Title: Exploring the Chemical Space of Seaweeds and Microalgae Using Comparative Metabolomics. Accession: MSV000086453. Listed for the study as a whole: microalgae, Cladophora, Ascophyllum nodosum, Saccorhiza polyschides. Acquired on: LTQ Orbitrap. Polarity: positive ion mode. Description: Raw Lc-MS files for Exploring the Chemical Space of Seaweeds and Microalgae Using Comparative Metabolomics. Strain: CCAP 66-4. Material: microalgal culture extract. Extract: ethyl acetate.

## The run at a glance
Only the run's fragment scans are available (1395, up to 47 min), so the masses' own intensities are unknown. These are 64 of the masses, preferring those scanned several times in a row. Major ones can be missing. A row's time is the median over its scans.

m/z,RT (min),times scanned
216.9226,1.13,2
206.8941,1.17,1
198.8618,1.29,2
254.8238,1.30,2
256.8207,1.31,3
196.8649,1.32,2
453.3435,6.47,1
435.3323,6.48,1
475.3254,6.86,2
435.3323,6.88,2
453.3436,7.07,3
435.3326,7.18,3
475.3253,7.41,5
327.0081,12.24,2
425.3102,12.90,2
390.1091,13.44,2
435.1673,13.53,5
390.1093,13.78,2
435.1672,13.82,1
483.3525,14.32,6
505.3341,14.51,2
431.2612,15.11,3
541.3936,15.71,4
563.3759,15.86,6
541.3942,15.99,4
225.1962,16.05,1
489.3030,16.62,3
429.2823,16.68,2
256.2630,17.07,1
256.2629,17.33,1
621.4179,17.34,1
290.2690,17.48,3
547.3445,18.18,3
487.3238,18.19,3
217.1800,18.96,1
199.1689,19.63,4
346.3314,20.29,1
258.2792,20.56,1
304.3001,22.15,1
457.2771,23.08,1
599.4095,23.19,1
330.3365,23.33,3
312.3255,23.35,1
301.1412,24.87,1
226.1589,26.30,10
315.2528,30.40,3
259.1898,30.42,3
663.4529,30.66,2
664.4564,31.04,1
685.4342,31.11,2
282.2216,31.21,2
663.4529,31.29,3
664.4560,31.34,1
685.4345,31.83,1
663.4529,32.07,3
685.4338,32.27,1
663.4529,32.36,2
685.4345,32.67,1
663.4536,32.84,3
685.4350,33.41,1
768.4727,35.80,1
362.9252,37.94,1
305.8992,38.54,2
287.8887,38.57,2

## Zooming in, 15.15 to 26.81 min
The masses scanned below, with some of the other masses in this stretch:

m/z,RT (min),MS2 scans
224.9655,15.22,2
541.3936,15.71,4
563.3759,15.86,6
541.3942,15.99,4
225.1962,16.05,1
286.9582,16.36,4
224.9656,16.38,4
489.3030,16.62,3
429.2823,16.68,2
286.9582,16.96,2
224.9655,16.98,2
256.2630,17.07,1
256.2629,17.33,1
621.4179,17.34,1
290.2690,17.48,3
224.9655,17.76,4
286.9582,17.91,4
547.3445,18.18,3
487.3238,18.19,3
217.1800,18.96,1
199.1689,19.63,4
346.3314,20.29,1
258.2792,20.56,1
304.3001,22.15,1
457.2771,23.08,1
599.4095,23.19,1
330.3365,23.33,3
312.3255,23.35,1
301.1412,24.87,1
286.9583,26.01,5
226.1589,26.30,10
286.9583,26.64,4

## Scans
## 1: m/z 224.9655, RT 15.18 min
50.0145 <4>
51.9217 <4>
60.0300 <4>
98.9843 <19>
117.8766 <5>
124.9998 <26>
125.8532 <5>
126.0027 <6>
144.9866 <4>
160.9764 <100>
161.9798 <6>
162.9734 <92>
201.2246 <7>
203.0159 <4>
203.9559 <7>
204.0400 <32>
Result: Likely inorganic or metal-containing ion.

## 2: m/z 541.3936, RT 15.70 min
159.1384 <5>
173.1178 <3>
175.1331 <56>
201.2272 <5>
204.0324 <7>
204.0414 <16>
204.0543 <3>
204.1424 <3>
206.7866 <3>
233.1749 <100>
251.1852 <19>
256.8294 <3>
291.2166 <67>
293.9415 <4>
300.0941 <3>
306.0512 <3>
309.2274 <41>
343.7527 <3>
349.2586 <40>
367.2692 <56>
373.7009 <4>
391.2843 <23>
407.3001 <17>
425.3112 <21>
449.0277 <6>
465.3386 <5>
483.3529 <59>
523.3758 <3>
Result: Likely PPG (9), CC(O)COC(C)COC(C)COC(C)COC(C)COC(C)COC(C)COC(C)COC(C)CO (C27H56O10, [M+H]+).
Candidates for C27H56O10 [M+H]+, with the chance of each: PPG (9), CC(O)COC(C)COC(C)COC(C)COC(C)COC(C)COC(C)COC(C)COC(C)CO 0.73; not listed 0.27
Assigned peaks: m/z 483.3529 C24H51O9+; m/z 425.3112 C21H45O8+; m/z 407.3001 C21H43O7+; m/z 367.2692 C18H39O7+; m/z 349.2586 C18H37O6+; m/z 309.2274 C15H33O6+; m/z 291.2166 C15H31O5+; m/z 251.1852 C12H27O5+; m/z 233.1749 C12H25O4+; m/z 175.1331 C9H19O3+; m/z 159.1384 C9H19O2+

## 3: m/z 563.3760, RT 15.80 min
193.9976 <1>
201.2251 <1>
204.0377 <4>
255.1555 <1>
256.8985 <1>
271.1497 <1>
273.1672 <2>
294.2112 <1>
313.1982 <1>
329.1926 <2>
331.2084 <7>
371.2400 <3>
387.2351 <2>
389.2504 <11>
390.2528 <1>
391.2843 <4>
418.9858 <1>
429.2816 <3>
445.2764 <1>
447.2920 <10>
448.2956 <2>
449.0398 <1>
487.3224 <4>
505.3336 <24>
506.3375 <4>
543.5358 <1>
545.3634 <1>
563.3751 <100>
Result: Tentatively PPG (9), CC(O)COC(C)COC(C)COC(C)COC(C)COC(C)COC(C)COC(C)COC(C)CO or a related isomer (C27H56O10, [M+Na]+).
Candidates for C27H56O10 [M+Na]+, with the chance of each: PPG (9), CC(O)COC(C)COC(C)COC(C)COC(C)COC(C)COC(C)COC(C)COC(C)CO 0.48; not listed 0.52
Assigned peaks: m/z 563.3751 C27H56NaO10+ precursor; m/z 505.3336 C24H50NaO9+; m/z 447.2920 C21H44NaO8+; m/z 429.2816 C21H42NaO7+; m/z 391.2843 C24H39O4+; m/z 389.2504 C18H38NaO7+; m/z 387.2351 C18H36NaO7+; m/z 371.2400 C18H36NaO6+; m/z 331.2084 C15H32NaO6+; m/z 329.1926 C15H30NaO6+; m/z 313.1982 C15H30NaO5+; m/z 273.1672 C12H26NaO5+

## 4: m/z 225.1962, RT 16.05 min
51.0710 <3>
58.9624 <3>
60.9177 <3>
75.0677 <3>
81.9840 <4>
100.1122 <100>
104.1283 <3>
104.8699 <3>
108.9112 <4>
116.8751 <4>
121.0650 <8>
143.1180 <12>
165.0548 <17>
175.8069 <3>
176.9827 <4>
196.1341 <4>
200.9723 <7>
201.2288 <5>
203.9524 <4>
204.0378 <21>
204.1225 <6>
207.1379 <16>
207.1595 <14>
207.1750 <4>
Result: Likely Dicyclohexylurea, O=C(NC1CCCCC1)NC1CCCCC1 (C13H24N2O, [M+H]+).
Candidates for C13H24N2O [M+H]+, with the chance of each: Dicyclohexylurea, O=C(NC1CCCCC1)NC1CCCCC1 0.77; not listed 0.23
Assigned peaks: m/z 143.1180 C7H15N2O+; m/z 121.0650 C8H9O+; m/z 100.1122 C6H14N+

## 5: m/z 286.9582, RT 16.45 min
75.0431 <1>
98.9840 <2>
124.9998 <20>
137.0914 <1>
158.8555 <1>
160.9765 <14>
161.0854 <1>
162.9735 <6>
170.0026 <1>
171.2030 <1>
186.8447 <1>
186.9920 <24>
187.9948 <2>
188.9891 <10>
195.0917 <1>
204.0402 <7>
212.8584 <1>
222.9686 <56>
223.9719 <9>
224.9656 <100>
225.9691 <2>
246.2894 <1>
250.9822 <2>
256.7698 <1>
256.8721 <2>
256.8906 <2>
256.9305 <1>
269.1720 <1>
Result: Best ion formula, uncertain: C6H13Cl3O4P+. The selected precursor is its M+2 isotope peak.

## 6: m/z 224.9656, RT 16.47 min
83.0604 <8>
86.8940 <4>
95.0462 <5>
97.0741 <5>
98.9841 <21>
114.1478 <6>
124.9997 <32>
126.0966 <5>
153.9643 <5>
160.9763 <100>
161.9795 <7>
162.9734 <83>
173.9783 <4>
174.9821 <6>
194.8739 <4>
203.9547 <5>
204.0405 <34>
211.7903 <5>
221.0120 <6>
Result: Likely inorganic or metal-containing ion.

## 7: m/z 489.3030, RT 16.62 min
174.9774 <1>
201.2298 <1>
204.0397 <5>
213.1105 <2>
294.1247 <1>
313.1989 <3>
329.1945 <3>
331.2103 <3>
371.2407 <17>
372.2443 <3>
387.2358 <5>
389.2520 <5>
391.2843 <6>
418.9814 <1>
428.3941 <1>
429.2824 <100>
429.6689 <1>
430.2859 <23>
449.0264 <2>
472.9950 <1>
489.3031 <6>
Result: Best ion formula, uncertain: C23H46NaO9+.
Assigned peaks: m/z 489.3031 C23H46NaO9+ precursor; m/z 429.2824 C21H42NaO7+; m/z 389.2520 C18H38NaO7+; m/z 387.2358 C18H36NaO7+; m/z 371.2407 C18H36NaO6+

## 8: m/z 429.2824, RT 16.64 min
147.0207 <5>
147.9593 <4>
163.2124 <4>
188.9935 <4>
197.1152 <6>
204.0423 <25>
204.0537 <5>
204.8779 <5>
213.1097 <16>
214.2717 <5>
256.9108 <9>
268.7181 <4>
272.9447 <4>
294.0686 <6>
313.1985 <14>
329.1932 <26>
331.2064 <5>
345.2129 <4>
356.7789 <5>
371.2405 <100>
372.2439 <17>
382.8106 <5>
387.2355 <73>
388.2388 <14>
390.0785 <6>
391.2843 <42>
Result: Best ion formula, uncertain: C21H42NaO7+.
Candidates for C21H42O7 [M+Na]+, with the chance of each: C=CCOCC(C)OCC(C)OCC(C)OCC(C)OCC(C)OCC(C)O 0.23; C=CCOC(C)COC(C)COC(C)COC(C)COC(C)COC(C)CO (in silico) 0.04; not listed 0.73
Assigned peaks: m/z 387.2355 C18H36NaO7+; m/z 371.2405 C18H36NaO6+; m/z 329.1932 C15H30NaO6+; m/z 313.1985 C15H30NaO5+; m/z 213.1097 C9H18NaO4+; m/z 197.1152 C9H18NaO3+

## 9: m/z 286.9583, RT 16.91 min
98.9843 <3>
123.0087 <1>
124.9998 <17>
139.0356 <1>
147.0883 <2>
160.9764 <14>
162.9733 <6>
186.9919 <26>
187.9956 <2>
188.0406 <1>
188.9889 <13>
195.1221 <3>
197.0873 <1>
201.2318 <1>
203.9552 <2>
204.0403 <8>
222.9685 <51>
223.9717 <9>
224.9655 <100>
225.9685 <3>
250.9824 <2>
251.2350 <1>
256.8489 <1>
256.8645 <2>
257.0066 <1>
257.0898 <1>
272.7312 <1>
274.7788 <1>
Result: Best ion formula, uncertain: C6H13Cl3O4P+. The selected precursor is its M+2 isotope peak.

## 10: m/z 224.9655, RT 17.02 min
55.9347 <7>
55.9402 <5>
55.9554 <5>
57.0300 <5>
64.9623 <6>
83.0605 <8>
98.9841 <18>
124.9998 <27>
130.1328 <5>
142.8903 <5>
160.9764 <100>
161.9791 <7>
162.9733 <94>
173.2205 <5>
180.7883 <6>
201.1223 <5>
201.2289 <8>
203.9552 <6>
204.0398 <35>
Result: Likely inorganic or metal-containing ion.

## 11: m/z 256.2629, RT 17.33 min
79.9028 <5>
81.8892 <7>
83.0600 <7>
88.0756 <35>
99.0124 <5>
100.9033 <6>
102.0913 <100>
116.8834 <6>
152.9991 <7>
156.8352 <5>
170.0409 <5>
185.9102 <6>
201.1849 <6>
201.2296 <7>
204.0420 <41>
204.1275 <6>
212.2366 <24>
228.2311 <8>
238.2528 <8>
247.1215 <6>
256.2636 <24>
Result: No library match. No formula scored well.

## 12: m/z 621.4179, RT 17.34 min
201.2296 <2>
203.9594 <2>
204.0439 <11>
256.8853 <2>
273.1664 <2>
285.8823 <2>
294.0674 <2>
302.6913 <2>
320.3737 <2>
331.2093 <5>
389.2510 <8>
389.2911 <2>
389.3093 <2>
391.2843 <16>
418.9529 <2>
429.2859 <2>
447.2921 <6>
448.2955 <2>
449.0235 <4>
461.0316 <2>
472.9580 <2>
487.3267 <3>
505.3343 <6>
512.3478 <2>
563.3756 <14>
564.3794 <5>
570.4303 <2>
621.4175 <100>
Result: Best ion formula, uncertain: C30H62NaO11+. This scan alone may not settle the call.

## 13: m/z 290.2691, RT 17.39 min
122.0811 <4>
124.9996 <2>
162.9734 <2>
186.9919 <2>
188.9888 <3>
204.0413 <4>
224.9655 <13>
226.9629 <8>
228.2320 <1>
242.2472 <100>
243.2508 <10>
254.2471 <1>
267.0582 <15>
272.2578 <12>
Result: Best ion formula, uncertain: C16H36NO3+. This scan alone may not settle the call.
Assigned peaks: m/z 272.2578 C16H34NO2+; m/z 242.2472 C15H32NO+

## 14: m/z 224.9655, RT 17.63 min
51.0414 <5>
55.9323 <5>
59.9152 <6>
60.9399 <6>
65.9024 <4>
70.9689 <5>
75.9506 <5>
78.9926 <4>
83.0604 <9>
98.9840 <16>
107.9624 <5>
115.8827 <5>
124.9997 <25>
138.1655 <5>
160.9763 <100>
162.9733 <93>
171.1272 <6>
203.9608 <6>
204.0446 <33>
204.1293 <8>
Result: Likely inorganic or metal-containing ion.

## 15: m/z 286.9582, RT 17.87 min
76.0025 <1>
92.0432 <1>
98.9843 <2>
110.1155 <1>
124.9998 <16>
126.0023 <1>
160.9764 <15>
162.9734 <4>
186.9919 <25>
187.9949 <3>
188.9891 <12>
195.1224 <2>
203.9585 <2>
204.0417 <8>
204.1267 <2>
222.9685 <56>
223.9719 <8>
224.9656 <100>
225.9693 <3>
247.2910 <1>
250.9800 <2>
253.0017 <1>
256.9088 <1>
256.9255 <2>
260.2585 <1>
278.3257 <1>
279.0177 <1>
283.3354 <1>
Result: Best ion formula, uncertain: C6H13Cl3O4P+. The selected precursor is its M+2 isotope peak.

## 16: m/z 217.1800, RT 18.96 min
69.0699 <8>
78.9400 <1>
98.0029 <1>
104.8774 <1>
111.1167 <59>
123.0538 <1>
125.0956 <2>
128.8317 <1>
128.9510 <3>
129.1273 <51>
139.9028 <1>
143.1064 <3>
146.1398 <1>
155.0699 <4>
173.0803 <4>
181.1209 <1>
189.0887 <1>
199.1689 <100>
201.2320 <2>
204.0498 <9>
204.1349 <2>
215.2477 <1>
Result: Ion C12H25O3+, likely [M+H]+ of C12H24O3; structure open.
Candidates for C12H24O3 [M+H]+, with the chance of each: CC(C)C(=O)OCC(C)(C)C(O)C(C)C 0.10; 3-hydroxy-2,4,4-trimethylpentyl 2-methylpropanoate, CC(C)C(=O)OCC(C)C(O)C(C)(C)C 0.03; not listed 0.87
Assigned peaks: m/z 199.1689 C12H23O2+; m/z 129.1273 C8H17O+; m/z 111.1167 C8H15+; m/z 69.0699 C5H9+

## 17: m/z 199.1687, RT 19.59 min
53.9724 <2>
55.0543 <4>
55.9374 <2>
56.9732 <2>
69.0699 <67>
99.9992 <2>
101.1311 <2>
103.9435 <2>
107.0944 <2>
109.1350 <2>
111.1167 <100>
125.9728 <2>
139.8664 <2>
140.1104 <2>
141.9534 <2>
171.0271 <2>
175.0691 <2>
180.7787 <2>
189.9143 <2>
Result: The ion is C12H23O2+.
Assigned peaks: m/z 111.1167 C8H15+; m/z 69.0699 C5H9+

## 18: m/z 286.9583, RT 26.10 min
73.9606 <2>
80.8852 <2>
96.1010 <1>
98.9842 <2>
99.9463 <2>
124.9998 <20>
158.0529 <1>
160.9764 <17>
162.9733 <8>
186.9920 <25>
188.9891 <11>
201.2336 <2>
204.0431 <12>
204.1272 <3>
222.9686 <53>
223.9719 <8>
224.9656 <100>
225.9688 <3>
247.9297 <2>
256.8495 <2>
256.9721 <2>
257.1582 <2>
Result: The ion is C6H13Cl3O4P+. The selected precursor is its M+2 isotope peak.

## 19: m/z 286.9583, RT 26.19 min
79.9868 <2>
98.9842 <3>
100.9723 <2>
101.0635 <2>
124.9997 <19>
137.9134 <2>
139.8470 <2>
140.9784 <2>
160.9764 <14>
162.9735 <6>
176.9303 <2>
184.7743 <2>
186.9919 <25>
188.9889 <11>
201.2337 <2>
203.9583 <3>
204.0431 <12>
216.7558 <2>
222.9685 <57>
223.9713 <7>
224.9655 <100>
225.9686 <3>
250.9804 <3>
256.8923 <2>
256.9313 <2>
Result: Likely inorganic or metal-containing ion.

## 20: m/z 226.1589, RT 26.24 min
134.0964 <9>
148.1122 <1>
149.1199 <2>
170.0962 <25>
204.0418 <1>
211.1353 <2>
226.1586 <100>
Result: The ion is C16H20N+.
Assigned peaks: m/z 226.1586 C16H20N+ precursor; m/z 170.0962 C12H12N+; m/z 134.0964 C9H12N+

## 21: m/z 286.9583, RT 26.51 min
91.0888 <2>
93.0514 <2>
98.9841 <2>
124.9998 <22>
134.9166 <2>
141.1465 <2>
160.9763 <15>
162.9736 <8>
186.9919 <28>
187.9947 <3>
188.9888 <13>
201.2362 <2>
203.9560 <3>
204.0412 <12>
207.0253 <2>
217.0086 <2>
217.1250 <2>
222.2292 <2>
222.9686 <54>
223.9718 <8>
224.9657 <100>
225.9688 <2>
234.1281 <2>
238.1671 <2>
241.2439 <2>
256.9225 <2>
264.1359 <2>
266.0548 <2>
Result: Best ion formula, uncertain: C6H13Cl3O4P+. The selected precursor is its M+2 isotope peak.

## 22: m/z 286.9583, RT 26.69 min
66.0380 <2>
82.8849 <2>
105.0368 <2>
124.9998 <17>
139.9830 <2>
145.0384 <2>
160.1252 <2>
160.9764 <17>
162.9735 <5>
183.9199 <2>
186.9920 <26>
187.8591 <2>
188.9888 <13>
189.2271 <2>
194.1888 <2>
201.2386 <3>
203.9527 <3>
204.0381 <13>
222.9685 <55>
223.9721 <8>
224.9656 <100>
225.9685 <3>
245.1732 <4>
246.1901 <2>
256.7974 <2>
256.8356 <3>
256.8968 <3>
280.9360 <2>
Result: Best ion formula, uncertain: C6H13Cl3O4P+. The selected precursor is its M+2 isotope peak.

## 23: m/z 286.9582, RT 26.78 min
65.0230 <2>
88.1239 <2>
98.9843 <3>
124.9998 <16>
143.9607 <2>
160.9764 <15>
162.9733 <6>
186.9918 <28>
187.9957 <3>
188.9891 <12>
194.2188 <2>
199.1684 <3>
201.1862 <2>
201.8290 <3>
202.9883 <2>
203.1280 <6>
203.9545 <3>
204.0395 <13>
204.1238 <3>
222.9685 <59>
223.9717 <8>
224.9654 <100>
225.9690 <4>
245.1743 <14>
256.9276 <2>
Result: Best ion formula, uncertain: C6H13Cl3O4P+. The selected precursor is its M+2 isotope peak.

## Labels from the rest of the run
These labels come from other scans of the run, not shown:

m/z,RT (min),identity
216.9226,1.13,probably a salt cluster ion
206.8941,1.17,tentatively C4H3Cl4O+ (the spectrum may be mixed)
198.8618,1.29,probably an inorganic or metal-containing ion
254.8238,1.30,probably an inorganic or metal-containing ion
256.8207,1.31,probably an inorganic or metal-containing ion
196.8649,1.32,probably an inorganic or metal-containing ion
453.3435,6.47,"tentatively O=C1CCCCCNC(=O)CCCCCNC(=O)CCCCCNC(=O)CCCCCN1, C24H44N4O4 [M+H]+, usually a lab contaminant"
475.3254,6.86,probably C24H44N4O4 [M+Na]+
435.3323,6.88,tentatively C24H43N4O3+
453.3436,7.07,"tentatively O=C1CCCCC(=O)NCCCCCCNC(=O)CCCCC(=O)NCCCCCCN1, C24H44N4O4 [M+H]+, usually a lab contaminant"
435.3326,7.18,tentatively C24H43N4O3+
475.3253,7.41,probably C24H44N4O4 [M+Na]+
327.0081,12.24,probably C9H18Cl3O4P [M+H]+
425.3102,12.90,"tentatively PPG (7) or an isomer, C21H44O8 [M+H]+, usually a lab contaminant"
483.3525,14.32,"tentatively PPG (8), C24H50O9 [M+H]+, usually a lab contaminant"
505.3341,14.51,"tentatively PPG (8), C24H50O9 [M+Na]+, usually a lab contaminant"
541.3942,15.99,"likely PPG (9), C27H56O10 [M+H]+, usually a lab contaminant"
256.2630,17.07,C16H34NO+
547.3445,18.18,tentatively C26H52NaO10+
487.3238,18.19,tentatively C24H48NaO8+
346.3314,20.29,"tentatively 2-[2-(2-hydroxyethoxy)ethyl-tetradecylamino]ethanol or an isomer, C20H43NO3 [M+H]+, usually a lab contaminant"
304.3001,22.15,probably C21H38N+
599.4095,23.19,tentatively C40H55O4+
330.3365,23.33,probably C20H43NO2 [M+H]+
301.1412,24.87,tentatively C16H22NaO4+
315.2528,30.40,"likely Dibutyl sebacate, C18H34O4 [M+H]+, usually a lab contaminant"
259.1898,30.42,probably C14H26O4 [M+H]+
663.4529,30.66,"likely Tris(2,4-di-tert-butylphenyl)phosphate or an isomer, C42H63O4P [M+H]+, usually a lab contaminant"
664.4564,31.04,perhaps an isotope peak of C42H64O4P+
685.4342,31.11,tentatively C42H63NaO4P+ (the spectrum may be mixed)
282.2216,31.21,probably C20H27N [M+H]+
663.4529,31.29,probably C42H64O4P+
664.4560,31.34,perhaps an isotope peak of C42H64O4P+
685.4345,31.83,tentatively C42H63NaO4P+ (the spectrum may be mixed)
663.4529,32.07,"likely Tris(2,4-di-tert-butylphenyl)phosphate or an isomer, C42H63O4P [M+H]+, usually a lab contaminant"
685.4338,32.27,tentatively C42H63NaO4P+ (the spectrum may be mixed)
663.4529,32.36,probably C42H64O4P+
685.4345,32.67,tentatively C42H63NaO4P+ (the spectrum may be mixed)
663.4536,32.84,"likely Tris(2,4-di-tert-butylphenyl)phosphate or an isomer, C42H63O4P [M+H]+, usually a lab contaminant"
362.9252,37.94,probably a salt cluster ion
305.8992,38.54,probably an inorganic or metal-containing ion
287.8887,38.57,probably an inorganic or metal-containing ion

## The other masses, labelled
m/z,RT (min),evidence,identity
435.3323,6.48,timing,"probably [M+H-H2O]+ of the molecule that gives 453.3435 (tentatively O=C1CCCCCNC(=O)CCCCCNC(=O)CCCCCNC(=O)CCCCCN1), usually a lab contaminant"
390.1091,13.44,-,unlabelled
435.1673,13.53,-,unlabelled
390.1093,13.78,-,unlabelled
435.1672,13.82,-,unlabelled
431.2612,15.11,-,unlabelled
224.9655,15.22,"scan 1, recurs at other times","probably an inorganic or metal-containing ion (perhaps background, or a peak's tail)"
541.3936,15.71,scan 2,"likely PPG (9), C27H56O10 [M+H]+, usually a lab contaminant"
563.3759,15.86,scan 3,"tentatively PPG (9) or an isomer, C27H56O10 [M+Na]+, usually a lab contaminant"
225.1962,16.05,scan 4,"likely Dicyclohexylurea, C13H24N2O [M+H]+, usually a lab contaminant"
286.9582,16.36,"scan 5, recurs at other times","perhaps an isotope peak of C6H13Cl3O4P+ (perhaps background, or a peak's tail)"
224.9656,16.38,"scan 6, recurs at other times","probably an inorganic or metal-containing ion (perhaps background, or a peak's tail)"
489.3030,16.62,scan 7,tentatively C23H46NaO9+
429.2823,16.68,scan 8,tentatively C21H42NaO7+
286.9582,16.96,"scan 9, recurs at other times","perhaps an isotope peak of C6H13Cl3O4P+ (perhaps background, or a peak's tail)"
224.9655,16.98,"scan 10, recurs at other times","probably an inorganic or metal-containing ion (perhaps background, or a peak's tail)"
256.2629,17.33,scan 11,unlabelled
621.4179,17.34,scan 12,tentatively C30H62NaO11+
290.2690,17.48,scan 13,tentatively C16H36NO3+
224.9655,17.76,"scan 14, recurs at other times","probably an inorganic or metal-containing ion (perhaps background, or a peak's tail)"
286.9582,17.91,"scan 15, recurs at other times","perhaps an isotope peak of C6H13Cl3O4P+ (perhaps background, or a peak's tail)"
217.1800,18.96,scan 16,probably C12H24O3 [M+H]+
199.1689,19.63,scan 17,C12H23O2+
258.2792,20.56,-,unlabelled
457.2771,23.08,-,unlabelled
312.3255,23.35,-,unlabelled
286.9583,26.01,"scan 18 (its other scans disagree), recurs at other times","perhaps an isotope peak of C6H13Cl3O4P+ (perhaps background, or a peak's tail)"
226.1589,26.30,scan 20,C16H20N+
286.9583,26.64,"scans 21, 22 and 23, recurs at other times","perhaps an isotope peak of C6H13Cl3O4P+ (perhaps background, or a peak's tail)"
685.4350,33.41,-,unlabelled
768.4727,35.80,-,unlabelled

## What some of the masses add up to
- At 6.47 min, 2 masses probably come from one molecule, tentatively O=C1CCCCCNC(=O)CCCCCNC(=O)CCCCCNC(=O)CCCCCN1 (C24H44N4O4), usually a lab contaminant: 453.3435 [M+H]+ and 435.3323 [M+H-H2O]+.